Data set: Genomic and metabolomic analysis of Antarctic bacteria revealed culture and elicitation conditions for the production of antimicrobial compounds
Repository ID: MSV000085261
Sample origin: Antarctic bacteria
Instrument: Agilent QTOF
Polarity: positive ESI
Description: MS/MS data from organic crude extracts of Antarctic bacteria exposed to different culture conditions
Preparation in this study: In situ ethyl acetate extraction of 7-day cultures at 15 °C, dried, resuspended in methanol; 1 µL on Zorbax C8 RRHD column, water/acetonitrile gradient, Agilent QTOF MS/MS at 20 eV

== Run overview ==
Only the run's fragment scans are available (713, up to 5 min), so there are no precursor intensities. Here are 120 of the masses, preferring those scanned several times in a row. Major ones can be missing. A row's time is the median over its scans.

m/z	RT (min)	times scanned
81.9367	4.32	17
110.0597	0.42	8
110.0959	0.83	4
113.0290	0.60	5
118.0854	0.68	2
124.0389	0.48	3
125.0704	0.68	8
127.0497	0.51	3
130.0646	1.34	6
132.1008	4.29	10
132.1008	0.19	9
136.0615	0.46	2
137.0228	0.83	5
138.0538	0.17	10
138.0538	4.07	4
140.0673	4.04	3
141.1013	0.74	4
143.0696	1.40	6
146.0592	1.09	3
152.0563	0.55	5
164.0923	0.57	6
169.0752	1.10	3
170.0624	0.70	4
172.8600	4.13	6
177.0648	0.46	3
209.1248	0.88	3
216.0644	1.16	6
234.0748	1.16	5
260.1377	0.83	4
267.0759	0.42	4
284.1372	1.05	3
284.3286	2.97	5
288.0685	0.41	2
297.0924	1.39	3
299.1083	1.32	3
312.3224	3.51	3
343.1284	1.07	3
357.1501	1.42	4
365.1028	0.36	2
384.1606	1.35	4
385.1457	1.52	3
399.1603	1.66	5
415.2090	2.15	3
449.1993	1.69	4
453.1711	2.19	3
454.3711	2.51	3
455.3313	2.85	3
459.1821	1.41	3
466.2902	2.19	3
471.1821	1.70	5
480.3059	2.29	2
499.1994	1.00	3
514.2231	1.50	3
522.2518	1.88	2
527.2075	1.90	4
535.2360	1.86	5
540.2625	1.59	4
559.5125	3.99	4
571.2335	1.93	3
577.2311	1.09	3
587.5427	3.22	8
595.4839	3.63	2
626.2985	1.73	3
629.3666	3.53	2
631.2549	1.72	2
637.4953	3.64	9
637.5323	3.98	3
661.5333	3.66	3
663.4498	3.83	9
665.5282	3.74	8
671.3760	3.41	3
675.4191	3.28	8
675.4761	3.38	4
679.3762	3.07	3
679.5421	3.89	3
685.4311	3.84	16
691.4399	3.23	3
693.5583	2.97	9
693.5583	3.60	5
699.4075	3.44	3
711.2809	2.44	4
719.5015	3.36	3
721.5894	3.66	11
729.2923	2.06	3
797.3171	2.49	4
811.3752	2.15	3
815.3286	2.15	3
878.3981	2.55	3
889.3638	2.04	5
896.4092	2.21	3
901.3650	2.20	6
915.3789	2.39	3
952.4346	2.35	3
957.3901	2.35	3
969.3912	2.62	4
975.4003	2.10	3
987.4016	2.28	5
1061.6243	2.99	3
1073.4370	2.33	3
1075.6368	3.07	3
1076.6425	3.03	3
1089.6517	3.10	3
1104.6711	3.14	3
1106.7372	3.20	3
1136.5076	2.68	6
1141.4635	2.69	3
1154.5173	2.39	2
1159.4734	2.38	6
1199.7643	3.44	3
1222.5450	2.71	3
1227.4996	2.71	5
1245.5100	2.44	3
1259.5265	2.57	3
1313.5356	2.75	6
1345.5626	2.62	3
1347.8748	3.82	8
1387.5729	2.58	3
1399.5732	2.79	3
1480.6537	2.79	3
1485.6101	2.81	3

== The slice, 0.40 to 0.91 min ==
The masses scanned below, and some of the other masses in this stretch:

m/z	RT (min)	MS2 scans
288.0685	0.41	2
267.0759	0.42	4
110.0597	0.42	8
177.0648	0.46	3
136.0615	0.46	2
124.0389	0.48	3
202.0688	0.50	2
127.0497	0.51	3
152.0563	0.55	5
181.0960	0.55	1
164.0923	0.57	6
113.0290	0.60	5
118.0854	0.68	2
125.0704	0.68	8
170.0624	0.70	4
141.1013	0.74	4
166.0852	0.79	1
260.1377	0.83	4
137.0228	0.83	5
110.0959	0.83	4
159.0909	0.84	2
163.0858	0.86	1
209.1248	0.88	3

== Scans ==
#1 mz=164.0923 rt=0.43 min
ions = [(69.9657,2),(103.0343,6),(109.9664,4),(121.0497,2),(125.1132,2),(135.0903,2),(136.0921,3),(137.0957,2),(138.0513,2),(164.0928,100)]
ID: The ion is C7H10N5+. This scan alone may not settle the call.

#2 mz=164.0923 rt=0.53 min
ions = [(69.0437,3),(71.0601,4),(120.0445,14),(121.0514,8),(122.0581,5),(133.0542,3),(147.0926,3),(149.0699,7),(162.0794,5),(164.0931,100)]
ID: Tentatively 6-dimethylaminopurine, CN(C)c1ncnc2nc[nH]c12 (C7H9N5, [M+H]+).
Annotated peaks: 164.0931 C7H10N5+ precursor | 121.0514 C5H5N4+ (C2H5N lost) | 71.0601 C3H7N2+ (C4H3N3 lost) | 69.0437 C3H5N2+ (C4H5N3 lost)
Structure candidates for C7H9N5 [M+H]+, most likely first: 6-dimethylaminopurine, CN(C)c1ncnc2nc[nH]c12, p=0.56 | something else, p=0.44

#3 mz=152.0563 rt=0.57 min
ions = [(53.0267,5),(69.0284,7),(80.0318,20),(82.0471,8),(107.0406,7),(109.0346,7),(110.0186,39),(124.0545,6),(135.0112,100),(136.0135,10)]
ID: Tentative composition C5H6N5O+. This scan alone may not settle the call. Some main peaks are unassigned, so the spectrum may be mixed.

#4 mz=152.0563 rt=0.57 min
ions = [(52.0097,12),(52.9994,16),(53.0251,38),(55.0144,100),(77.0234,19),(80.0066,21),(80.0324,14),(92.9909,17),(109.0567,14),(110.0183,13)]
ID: Tentative composition C5H6N5O+. This scan alone may not settle the call. Some main peaks are unassigned, so the spectrum may be mixed.

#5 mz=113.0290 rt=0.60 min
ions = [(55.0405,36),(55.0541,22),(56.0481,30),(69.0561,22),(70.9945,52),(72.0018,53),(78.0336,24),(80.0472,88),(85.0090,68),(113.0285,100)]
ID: No confident formula. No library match.

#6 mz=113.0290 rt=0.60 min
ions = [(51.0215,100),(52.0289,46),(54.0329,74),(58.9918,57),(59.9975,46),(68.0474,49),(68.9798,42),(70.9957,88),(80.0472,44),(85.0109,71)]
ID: By mass alone: 54.0329 C3H4N+. No confident formula. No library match.

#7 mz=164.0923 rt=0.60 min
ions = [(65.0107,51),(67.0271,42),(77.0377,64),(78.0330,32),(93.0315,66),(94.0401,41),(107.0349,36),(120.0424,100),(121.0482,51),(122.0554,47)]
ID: Tentatively 6-dimethylaminopurine, CN(C)c1ncnc2nc[nH]c12 (C7H9N5, [M+H]+). Class: Imidazopyrimidines.
Annotated peaks: 107.0349 C4H3N4+ (C3H7N lost) | 94.0401 C4H4N3+ (C3H6N2 lost) | 78.0330 C5H4N+ (C2H6N4 lost)
Structure candidates for C7H9N5 [M+H]+, most likely first: 6-dimethylaminopurine, CN(C)c1ncnc2nc[nH]c12, p=0.56 | something else, p=0.44

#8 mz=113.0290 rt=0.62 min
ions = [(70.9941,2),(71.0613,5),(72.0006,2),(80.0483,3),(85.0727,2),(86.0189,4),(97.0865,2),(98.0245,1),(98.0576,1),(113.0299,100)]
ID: Mass differences fit HCN to 86.0189. No confident formula. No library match.

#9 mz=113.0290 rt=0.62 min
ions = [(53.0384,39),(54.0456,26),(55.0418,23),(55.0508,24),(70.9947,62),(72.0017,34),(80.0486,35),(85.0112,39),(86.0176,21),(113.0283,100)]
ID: Mass differences fit HCN to 86.0176. No confident formula. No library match.

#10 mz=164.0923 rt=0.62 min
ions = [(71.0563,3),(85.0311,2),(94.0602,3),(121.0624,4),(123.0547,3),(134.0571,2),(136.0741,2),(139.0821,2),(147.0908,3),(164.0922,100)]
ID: Tentative composition C7H10N5+.

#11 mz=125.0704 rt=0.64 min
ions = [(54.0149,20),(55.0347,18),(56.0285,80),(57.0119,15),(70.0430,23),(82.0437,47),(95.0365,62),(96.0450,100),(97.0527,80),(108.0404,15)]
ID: C6H9N2O+; most likely C6H8N2O as [M+H]+. No structure assigned.

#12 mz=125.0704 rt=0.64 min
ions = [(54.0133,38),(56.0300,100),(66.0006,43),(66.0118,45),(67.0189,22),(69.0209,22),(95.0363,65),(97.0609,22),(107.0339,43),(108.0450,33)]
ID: Tentative composition C6H9N2O+. Some main peaks are unassigned, so the spectrum may be mixed.

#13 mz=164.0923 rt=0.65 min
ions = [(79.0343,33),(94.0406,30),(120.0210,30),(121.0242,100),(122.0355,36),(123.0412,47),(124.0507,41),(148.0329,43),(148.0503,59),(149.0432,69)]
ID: Tentative composition C7H10N5+. Some main peaks are unassigned, so the spectrum may be mixed.

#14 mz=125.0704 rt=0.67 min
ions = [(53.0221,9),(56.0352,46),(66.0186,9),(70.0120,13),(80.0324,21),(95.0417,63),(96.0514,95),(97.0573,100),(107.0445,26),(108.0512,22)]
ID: The ion is C6H9N2O+. This scan alone may not settle the call. Some main peaks are unassigned, so the spectrum may be mixed.

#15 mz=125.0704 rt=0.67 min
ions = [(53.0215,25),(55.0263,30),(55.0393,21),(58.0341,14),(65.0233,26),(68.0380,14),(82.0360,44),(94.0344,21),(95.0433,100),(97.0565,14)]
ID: Tentative composition C6H9N2O+. This scan alone may not settle the call. Some main peaks are unassigned, so the spectrum may be mixed.

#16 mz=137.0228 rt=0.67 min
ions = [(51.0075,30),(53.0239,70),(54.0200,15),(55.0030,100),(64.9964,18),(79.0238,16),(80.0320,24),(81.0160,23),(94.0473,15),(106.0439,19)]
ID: Tentative composition C7H5O3+. This scan alone may not settle the call. Some main peaks are unassigned, so the spectrum may be mixed.

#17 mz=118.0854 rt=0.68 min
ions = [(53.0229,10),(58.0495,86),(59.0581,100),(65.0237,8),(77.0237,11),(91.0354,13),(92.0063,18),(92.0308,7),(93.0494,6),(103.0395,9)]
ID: Tentative composition C5H12NO2+. This scan alone may not settle the call. Some main peaks are unassigned, so the spectrum may be mixed.

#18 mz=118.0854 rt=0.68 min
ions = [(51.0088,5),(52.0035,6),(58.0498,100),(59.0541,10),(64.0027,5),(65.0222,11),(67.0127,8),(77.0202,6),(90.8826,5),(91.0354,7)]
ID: Tentative composition C5H12NO2+. This scan alone may not settle the call. Some main peaks are unassigned, so the spectrum may be mixed.

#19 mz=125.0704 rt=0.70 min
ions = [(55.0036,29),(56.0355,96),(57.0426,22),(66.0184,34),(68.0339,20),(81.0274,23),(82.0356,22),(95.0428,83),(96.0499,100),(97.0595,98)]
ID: The ion is C6H9N2O+. This scan alone may not settle the call. Some main peaks are unassigned, so the spectrum may be mixed.

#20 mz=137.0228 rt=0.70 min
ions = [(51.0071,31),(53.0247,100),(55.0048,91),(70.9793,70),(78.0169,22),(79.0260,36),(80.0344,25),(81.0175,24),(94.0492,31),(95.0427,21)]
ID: The ion is C7H5O3+. This scan alone may not settle the call. Some main peaks are unassigned, so the spectrum may be mixed.

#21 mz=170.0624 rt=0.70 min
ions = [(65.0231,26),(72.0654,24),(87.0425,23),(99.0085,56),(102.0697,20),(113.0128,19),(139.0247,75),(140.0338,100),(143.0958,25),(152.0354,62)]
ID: Tentative composition C8H12NOS+. This scan alone may not settle the call.

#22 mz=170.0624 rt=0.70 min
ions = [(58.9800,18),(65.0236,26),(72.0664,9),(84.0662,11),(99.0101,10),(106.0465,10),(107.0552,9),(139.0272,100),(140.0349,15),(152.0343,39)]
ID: Tentative composition C8H12NOS+. This scan alone may not settle the call. Some main peaks are unassigned, so the spectrum may be mixed.

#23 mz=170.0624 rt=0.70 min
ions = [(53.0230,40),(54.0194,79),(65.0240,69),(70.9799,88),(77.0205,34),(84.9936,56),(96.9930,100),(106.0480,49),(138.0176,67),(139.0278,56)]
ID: The ion is C8H12NOS+. This scan alone may not settle the call. Some main peaks are unassigned, so the spectrum may be mixed.

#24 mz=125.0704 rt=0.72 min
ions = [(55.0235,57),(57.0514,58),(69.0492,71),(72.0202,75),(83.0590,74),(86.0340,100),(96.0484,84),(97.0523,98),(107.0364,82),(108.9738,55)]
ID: The ion is C6H9N2O+. This scan alone may not settle the call.

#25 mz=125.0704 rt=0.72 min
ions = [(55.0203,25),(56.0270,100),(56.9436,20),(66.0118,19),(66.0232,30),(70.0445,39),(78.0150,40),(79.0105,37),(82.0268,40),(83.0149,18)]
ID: The ion is C6H9N2O+. This scan alone may not settle the call. Some main peaks are unassigned, so the spectrum may be mixed.

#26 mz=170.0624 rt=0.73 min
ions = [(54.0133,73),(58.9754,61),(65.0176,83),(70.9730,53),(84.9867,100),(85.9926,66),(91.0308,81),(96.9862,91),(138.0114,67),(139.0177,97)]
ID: Tentative composition C8H12NOS+. This scan alone may not settle the call. Some main peaks are unassigned, so the spectrum may be mixed.

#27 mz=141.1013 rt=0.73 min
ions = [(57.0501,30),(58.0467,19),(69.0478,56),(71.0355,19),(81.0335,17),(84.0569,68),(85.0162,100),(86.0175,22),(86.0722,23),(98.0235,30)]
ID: Tentative composition C7H13N2O+. This scan alone may not settle the call. Some main peaks are unassigned, so the spectrum may be mixed.

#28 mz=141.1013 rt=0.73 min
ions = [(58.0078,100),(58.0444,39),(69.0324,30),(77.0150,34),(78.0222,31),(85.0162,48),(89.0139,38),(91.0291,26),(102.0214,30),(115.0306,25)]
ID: Tentative composition C7H13N2O+. This scan alone may not settle the call. Some main peaks are unassigned, so the spectrum may be mixed.

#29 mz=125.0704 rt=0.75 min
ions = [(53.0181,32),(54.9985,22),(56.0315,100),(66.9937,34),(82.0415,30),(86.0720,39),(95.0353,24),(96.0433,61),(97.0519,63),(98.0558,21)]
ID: The ion is C6H9N2O+. This scan alone may not settle the call. Some main peaks are unassigned, so the spectrum may be mixed.

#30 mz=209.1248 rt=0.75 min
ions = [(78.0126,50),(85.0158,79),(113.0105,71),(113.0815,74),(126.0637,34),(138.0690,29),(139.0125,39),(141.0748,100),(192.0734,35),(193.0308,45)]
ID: No confident formula. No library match.

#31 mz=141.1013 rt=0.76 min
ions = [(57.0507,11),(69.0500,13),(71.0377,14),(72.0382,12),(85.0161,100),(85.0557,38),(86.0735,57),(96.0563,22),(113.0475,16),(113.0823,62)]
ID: Tentative composition C7H13N2O+.

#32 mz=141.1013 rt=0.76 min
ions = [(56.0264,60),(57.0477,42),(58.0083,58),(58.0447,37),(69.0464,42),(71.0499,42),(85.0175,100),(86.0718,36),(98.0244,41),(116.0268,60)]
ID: Tentative composition C7H13N2O+. Another ion of the same compound would help confirm this. Some main peaks are unassigned, so the spectrum may be mixed.

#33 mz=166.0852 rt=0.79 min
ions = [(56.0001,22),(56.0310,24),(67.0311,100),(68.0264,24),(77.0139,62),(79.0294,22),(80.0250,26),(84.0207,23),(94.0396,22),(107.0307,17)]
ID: C9H12NO2+; most likely C9H11NO2 as [M+H]+. No structure assigned. Some main peaks are unassigned, so the spectrum may be mixed.

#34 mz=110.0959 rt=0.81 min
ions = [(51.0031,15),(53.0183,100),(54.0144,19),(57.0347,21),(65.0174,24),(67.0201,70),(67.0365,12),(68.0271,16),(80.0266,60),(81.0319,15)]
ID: Tentative composition C7H12N+. Some main peaks are unassigned, so the spectrum may be mixed.

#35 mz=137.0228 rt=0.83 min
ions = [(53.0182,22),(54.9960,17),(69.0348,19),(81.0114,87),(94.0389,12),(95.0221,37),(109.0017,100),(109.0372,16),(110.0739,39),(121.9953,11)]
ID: Tentative composition C7H5O3+. This scan alone may not settle the call.

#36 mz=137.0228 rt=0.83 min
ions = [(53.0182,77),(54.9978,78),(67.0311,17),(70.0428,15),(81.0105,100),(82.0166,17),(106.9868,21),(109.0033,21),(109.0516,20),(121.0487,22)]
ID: Tentative composition C7H5O3+. This scan alone may not settle the call. Some main peaks are unassigned, so the spectrum may be mixed.

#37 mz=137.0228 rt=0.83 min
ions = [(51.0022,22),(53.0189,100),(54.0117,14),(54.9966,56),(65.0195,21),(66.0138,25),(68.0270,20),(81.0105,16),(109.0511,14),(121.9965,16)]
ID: Tentative composition C7H5O3+. This scan alone may not settle the call. Some main peaks are unassigned, so the spectrum may be mixed.

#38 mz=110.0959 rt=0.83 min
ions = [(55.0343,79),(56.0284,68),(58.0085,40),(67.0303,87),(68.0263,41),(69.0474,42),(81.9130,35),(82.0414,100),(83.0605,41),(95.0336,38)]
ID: No confident formula. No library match.

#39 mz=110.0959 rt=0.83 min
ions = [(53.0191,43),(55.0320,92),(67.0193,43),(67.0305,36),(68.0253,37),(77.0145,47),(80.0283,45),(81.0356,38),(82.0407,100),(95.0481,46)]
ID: Tentative composition C7H12N+. Some main peaks are unassigned, so the spectrum may be mixed.

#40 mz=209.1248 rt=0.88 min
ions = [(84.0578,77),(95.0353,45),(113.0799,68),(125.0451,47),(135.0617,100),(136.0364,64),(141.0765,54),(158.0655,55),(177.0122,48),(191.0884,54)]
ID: No confident formula. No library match.

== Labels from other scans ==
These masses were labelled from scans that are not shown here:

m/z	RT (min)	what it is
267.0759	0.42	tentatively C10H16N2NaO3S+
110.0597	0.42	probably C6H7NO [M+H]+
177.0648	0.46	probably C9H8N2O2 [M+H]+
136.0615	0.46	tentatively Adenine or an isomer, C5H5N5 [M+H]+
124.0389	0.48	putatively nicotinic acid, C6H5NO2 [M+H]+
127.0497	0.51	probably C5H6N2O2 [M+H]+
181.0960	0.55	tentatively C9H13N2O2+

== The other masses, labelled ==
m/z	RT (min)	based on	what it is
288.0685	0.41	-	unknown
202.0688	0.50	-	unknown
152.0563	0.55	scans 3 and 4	tentatively C5H6N5O+ (the spectrum may be mixed)
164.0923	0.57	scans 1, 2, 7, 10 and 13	tentatively 6-dimethylaminopurine, C7H9N5 [M+H]+
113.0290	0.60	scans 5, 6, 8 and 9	unknown
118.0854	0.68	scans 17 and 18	tentatively C5H12NO2+ (the spectrum may be mixed)
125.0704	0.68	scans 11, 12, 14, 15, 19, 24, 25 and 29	probably C6H8N2O [M+H]+
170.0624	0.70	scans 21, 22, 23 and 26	tentatively C8H12NOS+
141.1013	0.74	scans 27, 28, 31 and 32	tentatively C7H13N2O+ (the spectrum may be mixed)
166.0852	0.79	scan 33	probably C9H11NO2 [M+H]+ (the spectrum may be mixed)
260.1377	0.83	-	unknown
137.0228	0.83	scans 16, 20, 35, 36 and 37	tentatively C7H5O3+ (the spectrum may be mixed)
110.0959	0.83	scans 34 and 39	tentatively C7H12N+ (the spectrum may be mixed)
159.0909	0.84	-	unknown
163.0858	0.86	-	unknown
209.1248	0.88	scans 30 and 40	unknown